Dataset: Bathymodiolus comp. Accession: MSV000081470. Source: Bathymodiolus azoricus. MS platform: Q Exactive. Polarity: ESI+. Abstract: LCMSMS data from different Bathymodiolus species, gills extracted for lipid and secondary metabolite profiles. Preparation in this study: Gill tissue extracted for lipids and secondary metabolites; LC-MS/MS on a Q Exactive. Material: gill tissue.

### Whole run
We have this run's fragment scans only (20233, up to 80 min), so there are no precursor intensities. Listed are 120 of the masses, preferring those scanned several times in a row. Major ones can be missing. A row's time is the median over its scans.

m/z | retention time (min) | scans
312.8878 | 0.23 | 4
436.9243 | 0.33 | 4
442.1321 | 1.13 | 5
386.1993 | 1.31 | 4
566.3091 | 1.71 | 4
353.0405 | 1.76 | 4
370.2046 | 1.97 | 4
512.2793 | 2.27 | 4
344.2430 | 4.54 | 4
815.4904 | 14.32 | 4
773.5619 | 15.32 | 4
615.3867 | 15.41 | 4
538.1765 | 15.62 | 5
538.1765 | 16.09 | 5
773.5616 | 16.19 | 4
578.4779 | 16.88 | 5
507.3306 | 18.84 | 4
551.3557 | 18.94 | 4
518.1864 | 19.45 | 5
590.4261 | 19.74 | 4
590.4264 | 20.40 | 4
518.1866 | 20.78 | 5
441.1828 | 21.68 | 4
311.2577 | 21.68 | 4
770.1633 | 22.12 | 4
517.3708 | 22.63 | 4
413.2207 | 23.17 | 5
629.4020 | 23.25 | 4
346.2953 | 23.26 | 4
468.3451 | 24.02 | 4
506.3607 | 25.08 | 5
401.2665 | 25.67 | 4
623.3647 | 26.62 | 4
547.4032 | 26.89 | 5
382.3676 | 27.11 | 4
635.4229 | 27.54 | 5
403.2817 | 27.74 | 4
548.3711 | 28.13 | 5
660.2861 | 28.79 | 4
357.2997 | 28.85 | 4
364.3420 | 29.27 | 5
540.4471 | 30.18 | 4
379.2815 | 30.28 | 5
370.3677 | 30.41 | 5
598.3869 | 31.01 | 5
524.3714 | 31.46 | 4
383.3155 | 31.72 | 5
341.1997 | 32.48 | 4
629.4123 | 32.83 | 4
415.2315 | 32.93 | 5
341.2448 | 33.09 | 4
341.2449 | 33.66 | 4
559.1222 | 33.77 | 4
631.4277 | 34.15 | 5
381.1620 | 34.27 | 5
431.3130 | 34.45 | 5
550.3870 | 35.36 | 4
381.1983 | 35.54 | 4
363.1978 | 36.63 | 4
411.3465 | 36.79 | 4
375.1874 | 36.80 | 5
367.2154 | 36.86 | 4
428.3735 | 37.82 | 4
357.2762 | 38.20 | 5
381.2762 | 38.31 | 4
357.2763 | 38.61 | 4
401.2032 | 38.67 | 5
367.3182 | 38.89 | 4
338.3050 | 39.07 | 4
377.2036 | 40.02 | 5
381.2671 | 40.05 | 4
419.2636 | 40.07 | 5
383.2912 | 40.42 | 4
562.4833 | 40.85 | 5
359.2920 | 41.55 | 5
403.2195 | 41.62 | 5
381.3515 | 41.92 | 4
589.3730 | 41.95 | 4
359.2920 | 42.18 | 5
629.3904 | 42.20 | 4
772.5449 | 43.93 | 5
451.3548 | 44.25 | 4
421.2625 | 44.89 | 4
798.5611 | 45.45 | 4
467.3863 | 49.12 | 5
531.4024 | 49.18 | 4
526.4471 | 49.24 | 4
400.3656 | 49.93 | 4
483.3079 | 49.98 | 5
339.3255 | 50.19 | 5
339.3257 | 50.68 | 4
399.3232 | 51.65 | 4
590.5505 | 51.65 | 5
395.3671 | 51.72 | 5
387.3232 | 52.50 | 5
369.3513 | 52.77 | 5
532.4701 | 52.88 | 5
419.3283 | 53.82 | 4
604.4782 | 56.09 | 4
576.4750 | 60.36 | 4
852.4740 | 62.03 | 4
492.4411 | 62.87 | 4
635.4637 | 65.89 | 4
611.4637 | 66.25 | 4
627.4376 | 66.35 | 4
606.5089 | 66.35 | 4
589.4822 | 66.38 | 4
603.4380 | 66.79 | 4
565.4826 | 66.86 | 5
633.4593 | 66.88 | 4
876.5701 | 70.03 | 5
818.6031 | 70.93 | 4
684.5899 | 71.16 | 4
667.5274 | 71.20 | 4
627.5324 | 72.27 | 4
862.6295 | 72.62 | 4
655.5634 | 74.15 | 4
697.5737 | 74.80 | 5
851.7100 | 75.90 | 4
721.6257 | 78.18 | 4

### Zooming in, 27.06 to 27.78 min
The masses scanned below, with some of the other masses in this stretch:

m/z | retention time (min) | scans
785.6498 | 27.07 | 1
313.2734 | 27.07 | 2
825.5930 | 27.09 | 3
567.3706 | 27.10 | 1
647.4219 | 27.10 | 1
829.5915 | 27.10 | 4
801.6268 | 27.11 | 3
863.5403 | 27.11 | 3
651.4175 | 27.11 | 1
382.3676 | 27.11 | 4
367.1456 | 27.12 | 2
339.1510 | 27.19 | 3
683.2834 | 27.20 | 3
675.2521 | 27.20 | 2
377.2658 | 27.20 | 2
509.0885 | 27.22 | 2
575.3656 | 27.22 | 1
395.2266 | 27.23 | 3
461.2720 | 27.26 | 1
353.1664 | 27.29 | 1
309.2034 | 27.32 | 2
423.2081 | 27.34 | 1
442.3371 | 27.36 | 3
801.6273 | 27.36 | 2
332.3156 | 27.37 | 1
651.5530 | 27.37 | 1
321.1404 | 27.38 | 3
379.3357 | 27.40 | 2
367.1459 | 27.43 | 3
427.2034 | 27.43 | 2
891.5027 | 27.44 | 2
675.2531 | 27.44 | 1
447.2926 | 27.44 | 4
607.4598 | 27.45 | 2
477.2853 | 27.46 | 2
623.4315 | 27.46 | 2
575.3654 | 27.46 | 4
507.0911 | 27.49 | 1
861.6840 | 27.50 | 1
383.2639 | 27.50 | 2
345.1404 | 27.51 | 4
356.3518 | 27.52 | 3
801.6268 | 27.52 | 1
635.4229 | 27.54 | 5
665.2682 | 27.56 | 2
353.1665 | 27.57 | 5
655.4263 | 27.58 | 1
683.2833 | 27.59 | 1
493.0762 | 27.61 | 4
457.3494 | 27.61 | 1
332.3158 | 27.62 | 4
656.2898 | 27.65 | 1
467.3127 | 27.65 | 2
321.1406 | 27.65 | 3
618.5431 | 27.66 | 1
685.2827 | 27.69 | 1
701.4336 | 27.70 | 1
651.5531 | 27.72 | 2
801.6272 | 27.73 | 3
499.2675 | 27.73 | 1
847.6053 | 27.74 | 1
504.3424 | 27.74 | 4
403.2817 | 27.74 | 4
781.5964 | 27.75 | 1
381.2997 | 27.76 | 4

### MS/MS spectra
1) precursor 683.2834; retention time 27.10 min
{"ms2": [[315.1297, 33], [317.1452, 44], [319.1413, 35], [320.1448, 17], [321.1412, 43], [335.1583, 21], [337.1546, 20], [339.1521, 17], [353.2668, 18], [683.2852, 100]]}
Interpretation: No confident formula. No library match.

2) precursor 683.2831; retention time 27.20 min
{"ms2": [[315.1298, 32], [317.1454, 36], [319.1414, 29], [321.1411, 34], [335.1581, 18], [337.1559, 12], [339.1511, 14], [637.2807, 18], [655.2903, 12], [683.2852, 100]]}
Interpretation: Neutral losses: CO to 655.2903, CH2O2 to 637.2807. Tentative formulas, best first: C23H47N4O19+ 0.09. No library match.

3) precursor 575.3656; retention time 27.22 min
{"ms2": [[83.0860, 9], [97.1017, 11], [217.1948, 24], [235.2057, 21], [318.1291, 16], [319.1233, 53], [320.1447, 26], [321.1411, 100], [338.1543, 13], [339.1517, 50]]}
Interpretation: By mass alone: 97.1017 C7H13+, 83.0860 C6H11+. No confident formula. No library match.

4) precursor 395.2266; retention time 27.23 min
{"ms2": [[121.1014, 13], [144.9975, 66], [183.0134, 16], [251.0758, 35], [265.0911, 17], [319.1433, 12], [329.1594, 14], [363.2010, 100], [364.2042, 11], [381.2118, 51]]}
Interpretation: Neutral losses: CH4O to 363.2010. By mass alone: 121.1014 C9H13+. No confident formula. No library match.

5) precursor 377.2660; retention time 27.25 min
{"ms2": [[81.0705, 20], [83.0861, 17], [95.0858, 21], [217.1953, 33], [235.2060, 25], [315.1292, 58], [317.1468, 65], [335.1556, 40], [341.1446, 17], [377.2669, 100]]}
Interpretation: Ion formula probably C21H38NaO4+. The call may need more than this one scan.
Annotated peaks: m/z 81.0705 C6H9+; m/z 83.0861 C6H11+; m/z 95.0858 C7H11+; m/z 217.1953 C16H25+; m/z 235.2060 C16H27O+ loss of C5H11NaO3; m/z 377.2669 C21H38NaO4+ (precursor)

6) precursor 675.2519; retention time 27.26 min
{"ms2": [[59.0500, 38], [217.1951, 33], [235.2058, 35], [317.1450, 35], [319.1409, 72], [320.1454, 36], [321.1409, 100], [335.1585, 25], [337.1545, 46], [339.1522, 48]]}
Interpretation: No confident formula. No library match.

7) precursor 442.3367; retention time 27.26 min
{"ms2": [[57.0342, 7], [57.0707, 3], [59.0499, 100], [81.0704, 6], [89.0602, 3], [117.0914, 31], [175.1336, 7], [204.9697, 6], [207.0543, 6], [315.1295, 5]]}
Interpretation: Likely PPG (7), CC(O)COC(C)COC(C)COC(C)COC(C)COC(C)COC(C)CO or a close isomer (C21H44O8, [M+NH4]+). Likely class: Organooxygen compounds.
Chance of each structure for C21H44O8 [M+NH4]+: PPG (7), CC(O)COC(C)COC(C)COC(C)COC(C)COC(C)COC(C)CO, p=0.33; CC(O)COCC(C)OCC(C)OCC(C)OCC(C)OCC(C)OCC(C)O, p=0.06; other, p=0.61
Annotated peaks: m/z 57.0342 C3H5O+; m/z 59.0499 C3H7O+; m/z 81.0704 C6H9+; m/z 117.0914 C6H13O2+; m/z 175.1336 C9H19O3+

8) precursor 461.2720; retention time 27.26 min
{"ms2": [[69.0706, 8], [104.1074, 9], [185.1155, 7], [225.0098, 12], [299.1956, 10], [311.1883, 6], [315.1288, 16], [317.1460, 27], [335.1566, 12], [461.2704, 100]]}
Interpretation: By mass alone: 104.1074 C5H14NO+, 69.0706 C5H9+. No confident formula. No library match.

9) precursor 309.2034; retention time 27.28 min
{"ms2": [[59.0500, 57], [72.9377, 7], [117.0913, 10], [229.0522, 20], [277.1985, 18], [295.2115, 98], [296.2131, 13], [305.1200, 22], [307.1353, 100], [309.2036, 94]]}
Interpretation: Ion formula probably C16H30NaO4+. The call may need more than this one scan. Some main peaks are unassigned, so the spectrum may be mixed.

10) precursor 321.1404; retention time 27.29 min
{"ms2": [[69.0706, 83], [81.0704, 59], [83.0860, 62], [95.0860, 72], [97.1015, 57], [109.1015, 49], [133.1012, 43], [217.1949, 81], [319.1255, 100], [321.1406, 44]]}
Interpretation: By mass alone: 133.1012 C10H13+, 109.1015 C8H13+, 97.1015 C7H13+, 95.0860 C7H11+, 83.0860 C6H11+, 81.0704 C6H9+, 69.0706 C5H9+. No confident formula. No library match.

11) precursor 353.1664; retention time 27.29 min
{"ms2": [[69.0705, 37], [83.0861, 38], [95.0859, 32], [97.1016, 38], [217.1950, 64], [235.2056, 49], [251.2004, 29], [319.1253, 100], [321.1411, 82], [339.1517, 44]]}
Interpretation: Neutral losses: CH4O to 321.1411. By mass alone: 97.1016 C7H13+, 95.0859 C7H11+, 83.0861 C6H11+, 69.0705 C5H9+. No confident formula. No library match.

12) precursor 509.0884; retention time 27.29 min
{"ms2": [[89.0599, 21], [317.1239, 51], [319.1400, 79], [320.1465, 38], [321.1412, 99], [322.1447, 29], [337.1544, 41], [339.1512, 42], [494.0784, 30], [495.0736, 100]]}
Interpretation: By mass alone: 89.0599 C4H9O2+. No confident formula. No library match.

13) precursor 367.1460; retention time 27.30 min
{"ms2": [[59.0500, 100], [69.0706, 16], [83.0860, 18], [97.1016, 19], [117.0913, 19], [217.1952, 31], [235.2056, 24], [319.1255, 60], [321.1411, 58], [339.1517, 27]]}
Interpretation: Neutral losses: CO to 339.1517, CH2O2 to 321.1411. By mass alone: 117.0913 C6H13O2+, 97.1016 C7H13+, 83.0860 C6H11+, 69.0706 C5H9+. No confident formula. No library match.

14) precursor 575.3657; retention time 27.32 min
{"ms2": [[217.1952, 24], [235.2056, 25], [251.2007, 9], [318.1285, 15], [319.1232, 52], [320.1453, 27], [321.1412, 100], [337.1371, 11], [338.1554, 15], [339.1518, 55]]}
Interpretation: No confident formula. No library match.

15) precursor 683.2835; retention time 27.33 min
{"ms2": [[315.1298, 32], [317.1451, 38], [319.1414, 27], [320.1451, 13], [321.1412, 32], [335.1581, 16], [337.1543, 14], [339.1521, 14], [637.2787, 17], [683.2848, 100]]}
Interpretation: Neutral losses: CH2O2 to 637.2787. No confident formula. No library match.

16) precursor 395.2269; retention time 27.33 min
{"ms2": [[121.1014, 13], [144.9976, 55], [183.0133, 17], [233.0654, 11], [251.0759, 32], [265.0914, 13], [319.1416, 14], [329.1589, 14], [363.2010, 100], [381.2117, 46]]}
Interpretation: Neutral losses: CH4O to 363.2010. By mass alone: 121.1014 C9H13+. No confident formula. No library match.

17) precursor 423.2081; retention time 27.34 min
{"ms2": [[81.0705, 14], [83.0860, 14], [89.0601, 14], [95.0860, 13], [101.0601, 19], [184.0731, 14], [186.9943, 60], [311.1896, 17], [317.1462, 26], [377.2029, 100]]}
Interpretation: Neutral losses: CH2O2 to 377.2029. By mass alone: 101.0601 C5H9O2+, 95.0860 C7H11+, 89.0601 C4H9O2+, 83.0860 C6H11+, 81.0705 C6H9+. No confident formula. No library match.

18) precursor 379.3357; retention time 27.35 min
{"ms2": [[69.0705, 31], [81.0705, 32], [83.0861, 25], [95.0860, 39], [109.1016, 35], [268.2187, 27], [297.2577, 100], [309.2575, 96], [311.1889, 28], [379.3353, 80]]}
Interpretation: Ion formula probably C28H43+.
Annotated peaks: m/z 69.0705 C5H9+; m/z 81.0705 C6H9+; m/z 83.0861 C6H11+; m/z 95.0860 C7H11+; m/z 109.1016 C8H13+; m/z 268.2187 C20H28+•; m/z 297.2577 C22H33+ loss of C6H10; m/z 309.2575 C23H33+ loss of C5H10; m/z 379.3353 C28H43+ (precursor)

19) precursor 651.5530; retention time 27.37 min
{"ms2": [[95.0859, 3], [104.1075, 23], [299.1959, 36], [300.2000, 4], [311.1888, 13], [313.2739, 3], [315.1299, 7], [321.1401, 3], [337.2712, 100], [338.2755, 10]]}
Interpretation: Ion C38H76NaO6+, likely [2M+Na]+ of C19H38O3; structure open. This ion alone may not settle the call.
Annotated peaks: m/z 337.2712 C19H38NaO3+

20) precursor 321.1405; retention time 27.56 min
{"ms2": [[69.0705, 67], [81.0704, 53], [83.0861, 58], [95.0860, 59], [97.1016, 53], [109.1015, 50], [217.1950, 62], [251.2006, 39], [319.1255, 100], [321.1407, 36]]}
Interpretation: By mass alone: 109.1015 C8H13+, 97.1016 C7H13+, 95.0860 C7H11+, 83.0861 C6H11+, 81.0704 C6H9+, 69.0705 C5H9+. No confident formula. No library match.

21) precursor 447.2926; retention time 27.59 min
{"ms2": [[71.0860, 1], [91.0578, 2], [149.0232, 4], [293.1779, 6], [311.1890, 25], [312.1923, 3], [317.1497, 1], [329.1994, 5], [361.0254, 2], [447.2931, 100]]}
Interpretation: Ion formula C21H44NaO8+; adduct and structure open. This ion alone may not settle the call.

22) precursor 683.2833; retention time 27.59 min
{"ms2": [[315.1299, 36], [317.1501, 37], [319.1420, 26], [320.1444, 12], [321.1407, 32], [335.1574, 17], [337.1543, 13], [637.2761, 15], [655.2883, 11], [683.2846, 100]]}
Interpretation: No confident formula. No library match.

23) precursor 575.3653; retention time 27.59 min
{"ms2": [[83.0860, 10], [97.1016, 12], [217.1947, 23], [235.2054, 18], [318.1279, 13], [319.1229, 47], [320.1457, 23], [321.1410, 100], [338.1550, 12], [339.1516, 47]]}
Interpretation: By mass alone: 97.1016 C7H13+, 83.0860 C6H11+. No confident formula. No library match.

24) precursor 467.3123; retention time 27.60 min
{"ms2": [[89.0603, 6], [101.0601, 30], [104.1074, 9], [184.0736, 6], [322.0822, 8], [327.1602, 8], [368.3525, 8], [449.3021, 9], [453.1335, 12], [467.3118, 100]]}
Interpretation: Neutral losses: H2O to 449.3021. By mass alone: 104.1074 C5H14NO+, 101.0601 C5H9O2+, 89.0603 C4H9O2+. No confident formula. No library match.

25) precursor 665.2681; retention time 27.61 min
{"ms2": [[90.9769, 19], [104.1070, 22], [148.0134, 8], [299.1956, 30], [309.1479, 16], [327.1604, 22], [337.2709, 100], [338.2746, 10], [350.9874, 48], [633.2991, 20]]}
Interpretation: By mass alone: 104.1070 C5H14NO+. No confident formula. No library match.

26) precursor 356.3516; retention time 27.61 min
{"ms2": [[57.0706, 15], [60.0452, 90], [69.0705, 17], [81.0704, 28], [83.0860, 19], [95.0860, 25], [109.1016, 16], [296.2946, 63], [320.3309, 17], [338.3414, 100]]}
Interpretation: Ion C22H46NO2+, likely [M+H]+ of C22H45NO2; structure open.
Annotated peaks: m/z 57.0706 C4H9+; m/z 60.0452 C2H6NO+; m/z 69.0705 C5H9+; m/z 81.0704 C6H9+; m/z 83.0860 C6H11+; m/z 95.0860 C7H11+; m/z 109.1016 C8H13+; m/z 296.2946 C19H38NO+ loss of C3H8O

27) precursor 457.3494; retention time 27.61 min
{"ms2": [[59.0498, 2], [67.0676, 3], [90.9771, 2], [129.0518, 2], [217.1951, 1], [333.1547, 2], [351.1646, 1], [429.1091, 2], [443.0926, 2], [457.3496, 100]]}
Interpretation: By mass alone: 59.0498 C3H7O+. No confident formula. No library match.

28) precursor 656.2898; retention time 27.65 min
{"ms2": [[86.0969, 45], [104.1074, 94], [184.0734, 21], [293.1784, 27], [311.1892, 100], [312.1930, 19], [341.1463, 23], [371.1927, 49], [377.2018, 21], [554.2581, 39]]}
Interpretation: By mass alone: 104.1074 C5H14NO+, 86.0969 C5H12N+. No confident formula. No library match.

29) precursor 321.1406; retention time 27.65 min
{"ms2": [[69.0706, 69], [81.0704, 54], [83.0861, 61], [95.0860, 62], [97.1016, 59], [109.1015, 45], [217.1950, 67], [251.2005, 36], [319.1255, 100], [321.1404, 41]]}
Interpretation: By mass alone: 109.1015 C8H13+, 97.1016 C7H13+, 95.0860 C7H11+, 83.0861 C6H11+, 81.0704 C6H9+, 69.0706 C5H9+. No confident formula. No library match.

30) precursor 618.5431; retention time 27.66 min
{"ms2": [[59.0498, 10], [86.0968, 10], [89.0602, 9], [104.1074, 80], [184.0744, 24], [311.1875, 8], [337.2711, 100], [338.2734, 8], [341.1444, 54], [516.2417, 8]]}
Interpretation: By mass alone: 104.1074 C5H14NO+, 89.0602 C4H9O2+, 86.0968 C5H12N+, 59.0498 C3H7O+. No confident formula. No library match.

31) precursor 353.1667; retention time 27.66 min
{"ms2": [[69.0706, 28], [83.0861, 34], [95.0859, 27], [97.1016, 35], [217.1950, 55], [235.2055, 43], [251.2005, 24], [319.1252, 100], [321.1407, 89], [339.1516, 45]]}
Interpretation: Neutral losses: CH4O to 321.1407. By mass alone: 97.1016 C7H13+, 95.0859 C7H11+, 83.0861 C6H11+, 69.0706 C5H9+. Tentative formulas, best first: C23H26ClO+ 0.19. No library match.

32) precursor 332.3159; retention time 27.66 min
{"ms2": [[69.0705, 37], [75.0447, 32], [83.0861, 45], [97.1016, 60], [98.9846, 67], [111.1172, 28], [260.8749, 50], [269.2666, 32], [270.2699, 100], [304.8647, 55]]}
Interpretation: Ion formula probably C19H42NO3+.

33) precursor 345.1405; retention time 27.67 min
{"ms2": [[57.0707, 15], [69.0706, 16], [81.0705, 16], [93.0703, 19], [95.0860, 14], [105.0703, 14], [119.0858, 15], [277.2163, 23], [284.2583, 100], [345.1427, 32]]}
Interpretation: By mass alone: 119.0858 C9H11+, 105.0703 C8H9+, 95.0860 C7H11+, 93.0703 C7H9+, 81.0705 C6H9+, 69.0706 C5H9+. No confident formula. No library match.

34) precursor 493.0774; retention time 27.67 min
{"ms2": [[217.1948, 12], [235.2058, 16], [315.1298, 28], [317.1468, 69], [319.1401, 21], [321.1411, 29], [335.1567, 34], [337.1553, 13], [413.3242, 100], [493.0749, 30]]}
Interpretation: No confident formula. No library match.

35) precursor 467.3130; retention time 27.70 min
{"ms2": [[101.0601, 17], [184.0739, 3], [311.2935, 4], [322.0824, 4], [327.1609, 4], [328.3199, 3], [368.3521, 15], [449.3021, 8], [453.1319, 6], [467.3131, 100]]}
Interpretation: By mass alone: 101.0601 C5H9O2+. No confident formula. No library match.

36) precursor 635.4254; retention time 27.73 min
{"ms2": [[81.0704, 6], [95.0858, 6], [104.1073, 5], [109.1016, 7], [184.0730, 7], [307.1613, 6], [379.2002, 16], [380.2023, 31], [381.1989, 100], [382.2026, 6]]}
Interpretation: By mass alone: 109.1016 C8H13+, 95.0858 C7H11+, 81.0704 C6H9+. No confident formula. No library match.

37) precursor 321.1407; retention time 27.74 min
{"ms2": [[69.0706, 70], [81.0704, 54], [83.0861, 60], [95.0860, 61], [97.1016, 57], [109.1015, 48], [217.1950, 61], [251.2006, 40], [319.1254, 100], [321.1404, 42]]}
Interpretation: By mass alone: 109.1015 C8H13+, 97.1016 C7H13+, 95.0860 C7H11+, 83.0861 C6H11+, 81.0704 C6H9+, 69.0706 C5H9+. No confident formula. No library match.

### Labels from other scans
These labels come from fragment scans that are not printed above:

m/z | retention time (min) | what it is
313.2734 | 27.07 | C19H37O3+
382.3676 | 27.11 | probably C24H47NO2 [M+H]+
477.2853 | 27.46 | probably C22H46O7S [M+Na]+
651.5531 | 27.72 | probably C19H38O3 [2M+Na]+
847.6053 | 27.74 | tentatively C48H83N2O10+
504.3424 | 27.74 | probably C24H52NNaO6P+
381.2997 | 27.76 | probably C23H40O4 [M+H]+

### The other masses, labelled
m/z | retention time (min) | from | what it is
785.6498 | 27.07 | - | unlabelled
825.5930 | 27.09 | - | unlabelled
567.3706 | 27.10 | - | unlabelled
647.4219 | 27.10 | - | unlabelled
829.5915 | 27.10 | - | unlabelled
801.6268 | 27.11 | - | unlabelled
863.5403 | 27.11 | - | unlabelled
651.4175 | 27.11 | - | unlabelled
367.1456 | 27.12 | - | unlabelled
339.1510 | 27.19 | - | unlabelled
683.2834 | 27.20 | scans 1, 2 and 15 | unlabelled
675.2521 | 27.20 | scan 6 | unlabelled
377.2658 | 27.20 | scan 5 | tentatively C21H38NaO4+
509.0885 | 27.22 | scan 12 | unlabelled
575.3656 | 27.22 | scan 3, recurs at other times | unlabelled (perhaps background, or a peak's tail)
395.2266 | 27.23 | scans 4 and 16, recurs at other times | unlabelled (perhaps background, or a peak's tail)
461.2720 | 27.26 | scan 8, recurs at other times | unlabelled (perhaps background, or a peak's tail)
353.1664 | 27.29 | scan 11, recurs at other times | unlabelled (perhaps background, or a peak's tail)
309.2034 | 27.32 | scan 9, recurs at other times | tentatively C16H30NaO4+ (the spectrum may be mixed) (perhaps background, or a peak's tail)
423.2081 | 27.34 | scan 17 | unlabelled
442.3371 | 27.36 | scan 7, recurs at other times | likely PPG (7) or an isomer, C21H44O8 [M+NH4]+, usually a lab contaminant (perhaps background, or a peak's tail)
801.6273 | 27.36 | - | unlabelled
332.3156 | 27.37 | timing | probably [M+NH4]+ of the molecule that gives 651.5530 (C19H38O3)
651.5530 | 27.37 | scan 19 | probably C19H38O3 [2M+Na]+
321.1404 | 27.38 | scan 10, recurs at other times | unlabelled (perhaps background, or a peak's tail)
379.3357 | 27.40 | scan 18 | tentatively C28H43+
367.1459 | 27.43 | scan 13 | unlabelled
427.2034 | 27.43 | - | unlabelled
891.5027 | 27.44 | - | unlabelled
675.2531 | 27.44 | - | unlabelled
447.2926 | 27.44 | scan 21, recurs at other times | probably C21H44NaO8+ (perhaps background, or a peak's tail)
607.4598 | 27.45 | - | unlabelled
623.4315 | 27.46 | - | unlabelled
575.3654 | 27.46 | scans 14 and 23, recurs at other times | unlabelled (perhaps background, or a peak's tail)
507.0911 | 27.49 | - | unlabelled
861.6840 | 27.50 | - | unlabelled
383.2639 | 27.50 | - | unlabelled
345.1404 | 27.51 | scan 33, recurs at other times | unlabelled (perhaps background, or a peak's tail)
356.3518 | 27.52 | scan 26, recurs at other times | probably C22H45NO2 [M+H]+ (perhaps background, or a peak's tail)
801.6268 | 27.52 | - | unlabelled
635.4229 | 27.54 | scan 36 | unlabelled
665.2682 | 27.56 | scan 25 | unlabelled
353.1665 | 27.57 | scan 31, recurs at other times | unlabelled (perhaps background, or a peak's tail)
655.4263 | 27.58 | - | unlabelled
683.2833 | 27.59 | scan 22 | unlabelled
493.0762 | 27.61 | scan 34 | unlabelled
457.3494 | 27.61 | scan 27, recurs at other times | unlabelled (perhaps background, or a peak's tail)
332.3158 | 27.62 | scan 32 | tentatively C19H42NO3+
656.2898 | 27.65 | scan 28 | unlabelled
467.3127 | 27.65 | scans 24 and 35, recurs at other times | unlabelled (perhaps background, or a peak's tail)
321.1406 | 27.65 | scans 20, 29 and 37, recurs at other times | unlabelled (perhaps background, or a peak's tail)
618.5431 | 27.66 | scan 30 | unlabelled
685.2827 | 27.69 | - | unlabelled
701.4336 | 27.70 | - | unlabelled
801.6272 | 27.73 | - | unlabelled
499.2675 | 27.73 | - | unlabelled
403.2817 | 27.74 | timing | probably [M+Na]+ of the molecule that gives 381.2997 (C23H40O4)
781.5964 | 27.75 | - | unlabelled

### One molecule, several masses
- At 27.37 min, 2 masses probably come from one molecule, C19H38O3: 651.5530 [2M+Na]+ and 332.3156 [M+NH4]+.
- At 27.76 min, 2 masses probably come from one molecule, C23H40O4: 381.2997 [M+H]+ and 403.2817 [M+Na]+.